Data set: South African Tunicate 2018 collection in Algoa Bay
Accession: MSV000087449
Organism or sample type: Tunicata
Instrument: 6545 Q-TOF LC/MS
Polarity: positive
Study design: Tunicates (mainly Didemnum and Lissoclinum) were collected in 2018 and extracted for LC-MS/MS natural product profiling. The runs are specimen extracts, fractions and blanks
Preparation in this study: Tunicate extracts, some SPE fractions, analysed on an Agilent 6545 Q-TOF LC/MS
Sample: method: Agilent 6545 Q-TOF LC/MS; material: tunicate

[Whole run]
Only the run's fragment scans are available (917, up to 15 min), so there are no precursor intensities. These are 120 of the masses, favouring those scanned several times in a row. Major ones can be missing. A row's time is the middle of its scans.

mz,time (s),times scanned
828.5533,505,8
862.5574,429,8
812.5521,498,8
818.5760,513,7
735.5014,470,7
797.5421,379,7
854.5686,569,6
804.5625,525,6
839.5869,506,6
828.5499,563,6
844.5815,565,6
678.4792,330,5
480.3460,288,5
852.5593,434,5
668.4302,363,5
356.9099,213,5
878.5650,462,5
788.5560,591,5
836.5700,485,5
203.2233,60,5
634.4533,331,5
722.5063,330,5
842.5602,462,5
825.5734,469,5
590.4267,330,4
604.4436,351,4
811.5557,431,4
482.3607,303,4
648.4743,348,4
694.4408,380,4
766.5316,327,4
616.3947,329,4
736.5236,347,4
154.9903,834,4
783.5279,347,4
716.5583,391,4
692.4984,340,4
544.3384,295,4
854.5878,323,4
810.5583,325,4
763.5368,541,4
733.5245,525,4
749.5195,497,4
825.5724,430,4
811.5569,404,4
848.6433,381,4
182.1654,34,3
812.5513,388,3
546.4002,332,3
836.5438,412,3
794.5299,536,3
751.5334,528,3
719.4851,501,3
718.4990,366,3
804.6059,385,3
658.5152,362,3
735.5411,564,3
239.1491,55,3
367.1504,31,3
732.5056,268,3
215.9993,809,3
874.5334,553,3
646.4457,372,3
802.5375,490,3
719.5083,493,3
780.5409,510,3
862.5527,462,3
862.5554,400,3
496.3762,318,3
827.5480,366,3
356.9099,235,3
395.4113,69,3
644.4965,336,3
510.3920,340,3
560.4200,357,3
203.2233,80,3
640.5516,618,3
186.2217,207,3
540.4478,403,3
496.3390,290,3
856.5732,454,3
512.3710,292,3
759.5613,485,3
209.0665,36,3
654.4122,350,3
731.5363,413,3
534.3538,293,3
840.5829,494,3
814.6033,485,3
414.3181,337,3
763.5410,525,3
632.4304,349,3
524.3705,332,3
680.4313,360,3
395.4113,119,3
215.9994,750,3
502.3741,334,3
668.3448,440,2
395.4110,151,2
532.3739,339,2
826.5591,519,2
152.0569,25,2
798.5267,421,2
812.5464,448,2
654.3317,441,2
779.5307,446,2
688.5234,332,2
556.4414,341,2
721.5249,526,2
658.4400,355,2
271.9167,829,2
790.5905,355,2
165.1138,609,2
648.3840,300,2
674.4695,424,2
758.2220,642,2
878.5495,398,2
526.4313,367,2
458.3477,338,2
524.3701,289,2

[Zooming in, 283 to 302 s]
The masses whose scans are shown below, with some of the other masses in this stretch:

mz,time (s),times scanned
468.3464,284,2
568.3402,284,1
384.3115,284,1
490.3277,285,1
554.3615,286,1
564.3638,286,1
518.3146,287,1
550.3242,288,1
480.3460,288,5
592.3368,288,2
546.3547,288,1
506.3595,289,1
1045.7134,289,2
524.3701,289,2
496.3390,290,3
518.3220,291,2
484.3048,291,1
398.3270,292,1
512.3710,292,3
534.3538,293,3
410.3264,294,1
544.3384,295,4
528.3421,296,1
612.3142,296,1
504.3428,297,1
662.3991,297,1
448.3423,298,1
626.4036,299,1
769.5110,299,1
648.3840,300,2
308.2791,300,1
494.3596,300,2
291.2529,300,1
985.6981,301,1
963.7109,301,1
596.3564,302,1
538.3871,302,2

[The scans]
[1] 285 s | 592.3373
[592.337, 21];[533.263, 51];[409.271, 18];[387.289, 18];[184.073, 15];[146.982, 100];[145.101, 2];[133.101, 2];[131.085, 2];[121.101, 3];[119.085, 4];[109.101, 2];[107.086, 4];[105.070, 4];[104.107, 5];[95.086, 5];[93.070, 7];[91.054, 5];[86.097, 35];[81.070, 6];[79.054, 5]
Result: Probably LPC 22:5, C30H52NO7P, as [M+Na]+.
Annotated peaks:
- m/z 592.337 precursor
- m/z 533.263 C27H43NaO7P+ (loss of C3H9N)
- m/z 387.289 C25H39O3+
- m/z 146.982 C2H5NaO4P+
- m/z 119.085 C9H11+
- m/z 104.107 C5H14NO+
- m/z 95.086 C7H11+
- m/z 93.070 C7H9+
- m/z 91.054 C7H7+
- m/z 86.097 C5H12N+
- m/z 81.070 C6H9+
- m/z 79.054 C6H7+

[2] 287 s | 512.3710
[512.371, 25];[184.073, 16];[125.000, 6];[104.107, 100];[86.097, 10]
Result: The ion is C25H55NO7P+. Likely class: Glycerophospholipids.
Annotated peaks:
- m/z 512.371 precursor
- m/z 125.000 C2H6O4P+
- m/z 104.107 C5H14NO+
- m/z 86.097 C5H12N+

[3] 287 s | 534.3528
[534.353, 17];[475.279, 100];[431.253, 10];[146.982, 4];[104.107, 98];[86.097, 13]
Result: Ion C25H54NNaO7P+, likely [M+Na]+ of C25H54NO7P; structure open. Likely class: Glycerophospholipids.
Annotated peaks:
- m/z 534.353 precursor
- m/z 475.279 C22H45NaO7P+ (loss of C3H9N)
- m/z 431.253 C20H41NaO6P+
- m/z 104.107 C5H14NO+
- m/z 86.097 C5H12N+

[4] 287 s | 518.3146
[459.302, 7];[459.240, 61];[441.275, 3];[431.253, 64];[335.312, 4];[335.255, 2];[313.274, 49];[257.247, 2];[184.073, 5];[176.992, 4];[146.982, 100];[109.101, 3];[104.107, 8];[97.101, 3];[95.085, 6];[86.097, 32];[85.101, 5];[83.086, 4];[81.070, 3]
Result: Precursor loses C3H9N to 459.240. Small ions: 104.107 C5H14NO+, 95.085 C7H11+, 86.097 C5H12N+, 85.101 C6H13+. Formula: undetermined. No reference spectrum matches.

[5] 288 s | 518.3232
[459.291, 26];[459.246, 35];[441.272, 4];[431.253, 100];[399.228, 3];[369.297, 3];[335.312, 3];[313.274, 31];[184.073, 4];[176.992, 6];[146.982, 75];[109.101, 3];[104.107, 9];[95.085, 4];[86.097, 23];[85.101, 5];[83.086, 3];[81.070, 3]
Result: A weak lead: LPC 16:0, C24H50NO7P, [M+Na]+.
Annotated peaks:
- m/z 431.253 C20H41NaO6P+ (loss of C4H9NO)
- m/z 313.274 C19H37O3+
- m/z 176.992 C3H7NaO5P+
- m/z 146.982 C2H5NaO4P+
- m/z 104.107 C5H14NO+
- m/z 95.085 C7H11+
- m/z 86.097 C5H12N+
- m/z 85.101 C6H13+

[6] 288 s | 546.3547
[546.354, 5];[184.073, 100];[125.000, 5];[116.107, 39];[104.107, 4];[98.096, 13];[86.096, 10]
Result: lysophosphatidylcholine; LPC 20:3; C28H52NO7P; [M+H]+. Double-bond position and branching are not determined.
Annotated peaks:
- m/z 546.354 precursor
- m/z 125.000 C2H6O4P+
- m/z 116.107 C6H14NO+
- m/z 98.096 C6H12N+
- m/z 86.096 C5H12N+

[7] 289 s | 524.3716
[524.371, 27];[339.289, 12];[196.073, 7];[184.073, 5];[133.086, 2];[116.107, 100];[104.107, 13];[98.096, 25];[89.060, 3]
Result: The ion is C26H55NO7P+. Likely class: Glycerophospholipids. This scan alone may not settle the call.
Annotated peaks:
- m/z 524.371 precursor
- m/z 339.289 C21H39O3+
- m/z 196.073 C6H15NO4P+
- m/z 116.107 C6H14NO+
- m/z 104.107 C5H14NO+
- m/z 98.096 C6H12N+

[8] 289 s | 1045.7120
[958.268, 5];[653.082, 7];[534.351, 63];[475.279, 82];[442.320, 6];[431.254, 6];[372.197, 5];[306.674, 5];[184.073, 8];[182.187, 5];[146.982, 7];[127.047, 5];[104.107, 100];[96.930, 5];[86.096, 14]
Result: Ion C50H108N2NaO14P2+, likely [2M+Na]+ of C25H54NO7P; structure open. Likely class: Glycerophospholipids. This ion alone may not settle the call.
Annotated peaks:
- m/z 104.107 C5H14NO+
- m/z 86.096 C5H12N+

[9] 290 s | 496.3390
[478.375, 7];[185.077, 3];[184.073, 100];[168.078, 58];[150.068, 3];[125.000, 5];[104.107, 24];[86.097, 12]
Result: Comes out with scan 5, and together they fit one molecule, C24H50NO7P, as [M+Na]+ there and [M+H]+ here. Level 3: LPC 16:0 | C24H50NO7P | [M+H]+.
Annotated peaks:
- m/z 168.078 C5H15NO3P+
- m/z 125.000 C2H6O4P+
- m/z 104.107 C5H14NO+
- m/z 86.097 C5H12N+

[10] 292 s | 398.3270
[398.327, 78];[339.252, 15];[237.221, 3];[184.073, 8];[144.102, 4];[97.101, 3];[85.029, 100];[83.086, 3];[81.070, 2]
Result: Ion C23H44NO4+, likely [M]+ of C23H44NO4; structure open. Likely class: Fatty Acyls.
Annotated peaks:
- m/z 398.327 precursor
- m/z 339.252 C20H35O4+ (loss of C3H9N)
- m/z 85.029 C4H5O2+

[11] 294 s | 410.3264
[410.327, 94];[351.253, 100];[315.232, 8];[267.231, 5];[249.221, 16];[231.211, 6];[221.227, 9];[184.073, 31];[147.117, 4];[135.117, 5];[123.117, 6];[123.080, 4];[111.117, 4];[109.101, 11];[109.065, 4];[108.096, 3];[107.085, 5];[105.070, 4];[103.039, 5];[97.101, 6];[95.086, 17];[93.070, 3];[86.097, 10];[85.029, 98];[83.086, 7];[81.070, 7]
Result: Precursor loses C3H9N to 351.253. Small ions: 135.117 C10H15+, 123.117 C9H15+, 109.101 C8H13+, 97.101 C7H13+, 95.086 C7H11+, 86.097 C5H12N+, 85.029 C4H5O2+, 83.086 C6H11+, 81.070 C6H9+. Formula: undetermined. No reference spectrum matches.

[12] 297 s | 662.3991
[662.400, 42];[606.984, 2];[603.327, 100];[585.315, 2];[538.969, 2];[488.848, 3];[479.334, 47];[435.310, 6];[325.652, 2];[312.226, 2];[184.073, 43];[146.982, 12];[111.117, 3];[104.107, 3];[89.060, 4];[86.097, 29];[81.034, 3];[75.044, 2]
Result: Precursor loses C3H9N to 603.327. Small ions: 86.097 C5H12N+. Ranked ion formulas (unconfirmed): C33H57N3NaO9+, score 0.23. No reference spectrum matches. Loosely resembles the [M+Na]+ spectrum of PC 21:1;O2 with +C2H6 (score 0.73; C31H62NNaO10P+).

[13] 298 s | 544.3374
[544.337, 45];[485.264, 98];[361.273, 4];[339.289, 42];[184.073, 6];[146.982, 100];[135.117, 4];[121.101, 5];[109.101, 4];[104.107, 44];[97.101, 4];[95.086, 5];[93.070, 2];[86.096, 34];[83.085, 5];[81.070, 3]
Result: The ion is C26H52NNaO7P+. Likely class: Glycerophospholipids.
Annotated peaks:
- m/z 544.337 precursor
- m/z 485.264 C23H43NaO7P+ (loss of C3H9N)
- m/z 339.289 C21H39O3+
- m/z 146.982 C2H5NaO4P+
- m/z 121.101 C9H13+
- m/z 104.107 C5H14NO+
- m/z 97.101 C7H13+
- m/z 95.086 C7H11+
- m/z 86.096 C5H12N+
- m/z 83.085 C6H11+

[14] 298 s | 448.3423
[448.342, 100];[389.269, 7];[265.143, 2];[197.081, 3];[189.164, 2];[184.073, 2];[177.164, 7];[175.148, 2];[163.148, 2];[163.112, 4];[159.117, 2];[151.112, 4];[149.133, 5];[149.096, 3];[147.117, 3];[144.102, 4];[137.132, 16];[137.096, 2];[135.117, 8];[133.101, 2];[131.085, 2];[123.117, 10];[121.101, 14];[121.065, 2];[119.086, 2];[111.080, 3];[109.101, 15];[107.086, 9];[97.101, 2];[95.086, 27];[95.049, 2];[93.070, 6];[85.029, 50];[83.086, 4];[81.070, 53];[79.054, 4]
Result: Fragments are those of a acylcarnitine. Mass fits CAR 20:4, C27H45NO4, as [M+H]+.
Annotated peaks:
- m/z 448.342 precursor
- m/z 389.269 C24H37O4+ (loss of C3H9N)
- m/z 197.081 C10H13O4+
- m/z 177.164 C13H21+
- m/z 163.148 C12H19+
- m/z 163.112 C11H15O+
- m/z 151.112 C10H15O+
- m/z 149.133 C11H17+
- m/z 149.096 C10H13O+
- m/z 147.117 C11H15+
- m/z 144.102 C7H14NO2+
- m/z 137.132 C10H17+
- m/z 135.117 C10H15+
- m/z 133.101 C10H13+
- m/z 123.117 C9H15+
- m/z 121.101 C9H13+
- m/z 111.080 C7H11O+
- m/z 109.101 C8H13+
- m/z 107.086 C8H11+
- m/z 97.101 C7H13+
- m/z 95.086 C7H11+
- m/z 93.070 C7H9+
- m/z 85.029 C4H5O2+
- m/z 83.086 C6H11+
- m/z 81.070 C6H9+
- m/z 79.054 C6H7+

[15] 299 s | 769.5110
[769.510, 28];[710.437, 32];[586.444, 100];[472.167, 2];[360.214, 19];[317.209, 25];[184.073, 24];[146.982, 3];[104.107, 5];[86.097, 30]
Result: Precursor loses C3H9N to 710.437. Small ions: 104.107 C5H14NO+, 86.097 C5H12N+. Formula: undetermined. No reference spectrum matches.

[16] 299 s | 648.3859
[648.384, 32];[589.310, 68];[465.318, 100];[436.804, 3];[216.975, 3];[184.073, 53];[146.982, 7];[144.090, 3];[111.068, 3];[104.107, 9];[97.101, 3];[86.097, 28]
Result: Precursor loses C3H9N to 589.310. Small ions: 104.107 C5H14NO+, 86.097 C5H12N+. Ranked ion formulas (unconfirmed): C34H54N3O9+, score 0.09. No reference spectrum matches. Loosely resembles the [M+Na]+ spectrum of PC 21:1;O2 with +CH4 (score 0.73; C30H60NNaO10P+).

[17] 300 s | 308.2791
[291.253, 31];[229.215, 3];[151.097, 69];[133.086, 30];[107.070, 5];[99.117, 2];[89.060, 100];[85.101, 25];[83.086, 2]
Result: [M+NH4]+ of C16H34O4; a weak lead is 2-[2-(2-decoxyethoxy)ethoxy]ethanol, CCCCCCCCCCOCCOCCOCCO or something close to it. Likely class: Organooxygen compounds.
Annotated peaks:
- m/z 291.253 C16H35O4+ (loss of NH3)
- m/z 151.097 C6H15O4+
- m/z 107.070 C4H11O3+
- m/z 85.101 C6H13+

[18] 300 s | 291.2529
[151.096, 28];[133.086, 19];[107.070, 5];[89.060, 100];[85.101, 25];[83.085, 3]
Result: Comes out with scan 17, and the two masses fit one molecule, C16H34O4, as [M+NH4]+ there and [M+H]+ here. That would make the ion C16H35O4+.
Annotated peaks:
- m/z 151.096 C6H15O4+
- m/z 107.070 C4H11O3+
- m/z 85.101 C6H13+

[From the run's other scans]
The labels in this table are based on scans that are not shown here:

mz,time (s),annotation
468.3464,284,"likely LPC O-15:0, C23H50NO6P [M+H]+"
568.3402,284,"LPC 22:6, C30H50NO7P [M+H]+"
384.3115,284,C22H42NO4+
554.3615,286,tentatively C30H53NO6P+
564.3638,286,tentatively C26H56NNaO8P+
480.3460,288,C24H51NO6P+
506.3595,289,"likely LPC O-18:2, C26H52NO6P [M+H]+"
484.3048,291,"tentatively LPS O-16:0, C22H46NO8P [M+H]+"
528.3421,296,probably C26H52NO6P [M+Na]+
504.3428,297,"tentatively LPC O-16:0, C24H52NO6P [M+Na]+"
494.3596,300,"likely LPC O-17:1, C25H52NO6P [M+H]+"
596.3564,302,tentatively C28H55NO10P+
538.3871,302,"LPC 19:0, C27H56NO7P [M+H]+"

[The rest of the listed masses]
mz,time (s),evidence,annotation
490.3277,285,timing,probably [M+Na]+ of the molecule that gives 468.3464 (likely LPC O-15:0)
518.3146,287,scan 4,unlabelled
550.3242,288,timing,probably [M+2Na-H]+ of the molecule that gives 506.3595 (likely LPC O-18:2)
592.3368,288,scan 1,"likely LPC 22:5, C30H52NO7P [M+Na]+"
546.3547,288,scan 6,"LPC 20:3, C28H52NO7P [M+H]+"
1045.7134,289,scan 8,probably C25H54NO7P [2M+Na]+
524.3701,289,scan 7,probably C26H55NO7P+
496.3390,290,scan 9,"LPC 16:0, C24H50NO7P [M+H]+"
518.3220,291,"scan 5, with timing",probably [M+Na]+ of the molecule that gives 496.3390 (LPC 16:0)
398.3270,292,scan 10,probably C23H44NO4 [M]+
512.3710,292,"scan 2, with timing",probably [M+H]+ of the molecule that gives 534.3538 (C25H54NO7P)
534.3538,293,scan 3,probably C25H54NO7P [M+Na]+
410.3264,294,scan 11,unlabelled
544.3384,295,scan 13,C26H52NNaO7P+
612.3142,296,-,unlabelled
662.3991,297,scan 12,unlabelled
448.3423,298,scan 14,"CAR 20:4, C27H45NO4 [M+H]+"
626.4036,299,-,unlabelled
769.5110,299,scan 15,unlabelled
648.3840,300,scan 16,unlabelled
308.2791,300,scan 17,"tentatively 2-[2-(2-decoxyethoxy)ethoxy]ethanol or an isomer, C16H34O4 [M+NH4]+, usually a lab contaminant"
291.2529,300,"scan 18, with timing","probably [M+H]+ of the molecule that gives 308.2791 (tentatively 2-[2-(2-decoxyethoxy)ethoxy]ethanol or an isomer), usually a lab contaminant"
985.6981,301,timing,probably [2M+Na]+ of the molecule that gives 504.3428 (tentatively LPC O-16:0)
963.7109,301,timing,probably [2M+H]+ of the molecule that gives 504.3428 (tentatively LPC O-16:0)

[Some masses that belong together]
- At 284 s, 2 masses probably come from one molecule, likely LPC O-15:0 (C23H50NO6P): 468.3464 [M+H]+ and 490.3277 [M+Na]+.
- At 289 s, 2 masses probably come from one molecule, likely LPC O-18:2 (C26H52NO6P): 506.3595 [M+H]+ and 550.3242 [M+2Na-H]+.
- At 290 s, 2 masses probably come from one molecule, LPC 16:0 (C24H50NO7P): 496.3390 [M+H]+ and 518.3220 [M+Na]+.
- At 293 s, 2 masses probably come from one molecule, C25H54NO7P: 534.3538 [M+Na]+ and 512.3710 [M+H]+.
- At 297 s, 3 masses probably come from one molecule, tentatively LPC O-16:0 (C24H52NO6P): 504.3428 [M+Na]+, 963.7109 [2M+H]+ and 985.6981 [2M+Na]+.
- At 300 s, 2 masses probably come from one molecule, tentatively 2-[2-(2-decoxyethoxy)ethoxy]ethanol or an isomer (C16H34O4), usually a lab contaminant: 308.2791 [M+NH4]+ and 291.2529 [M+H]+.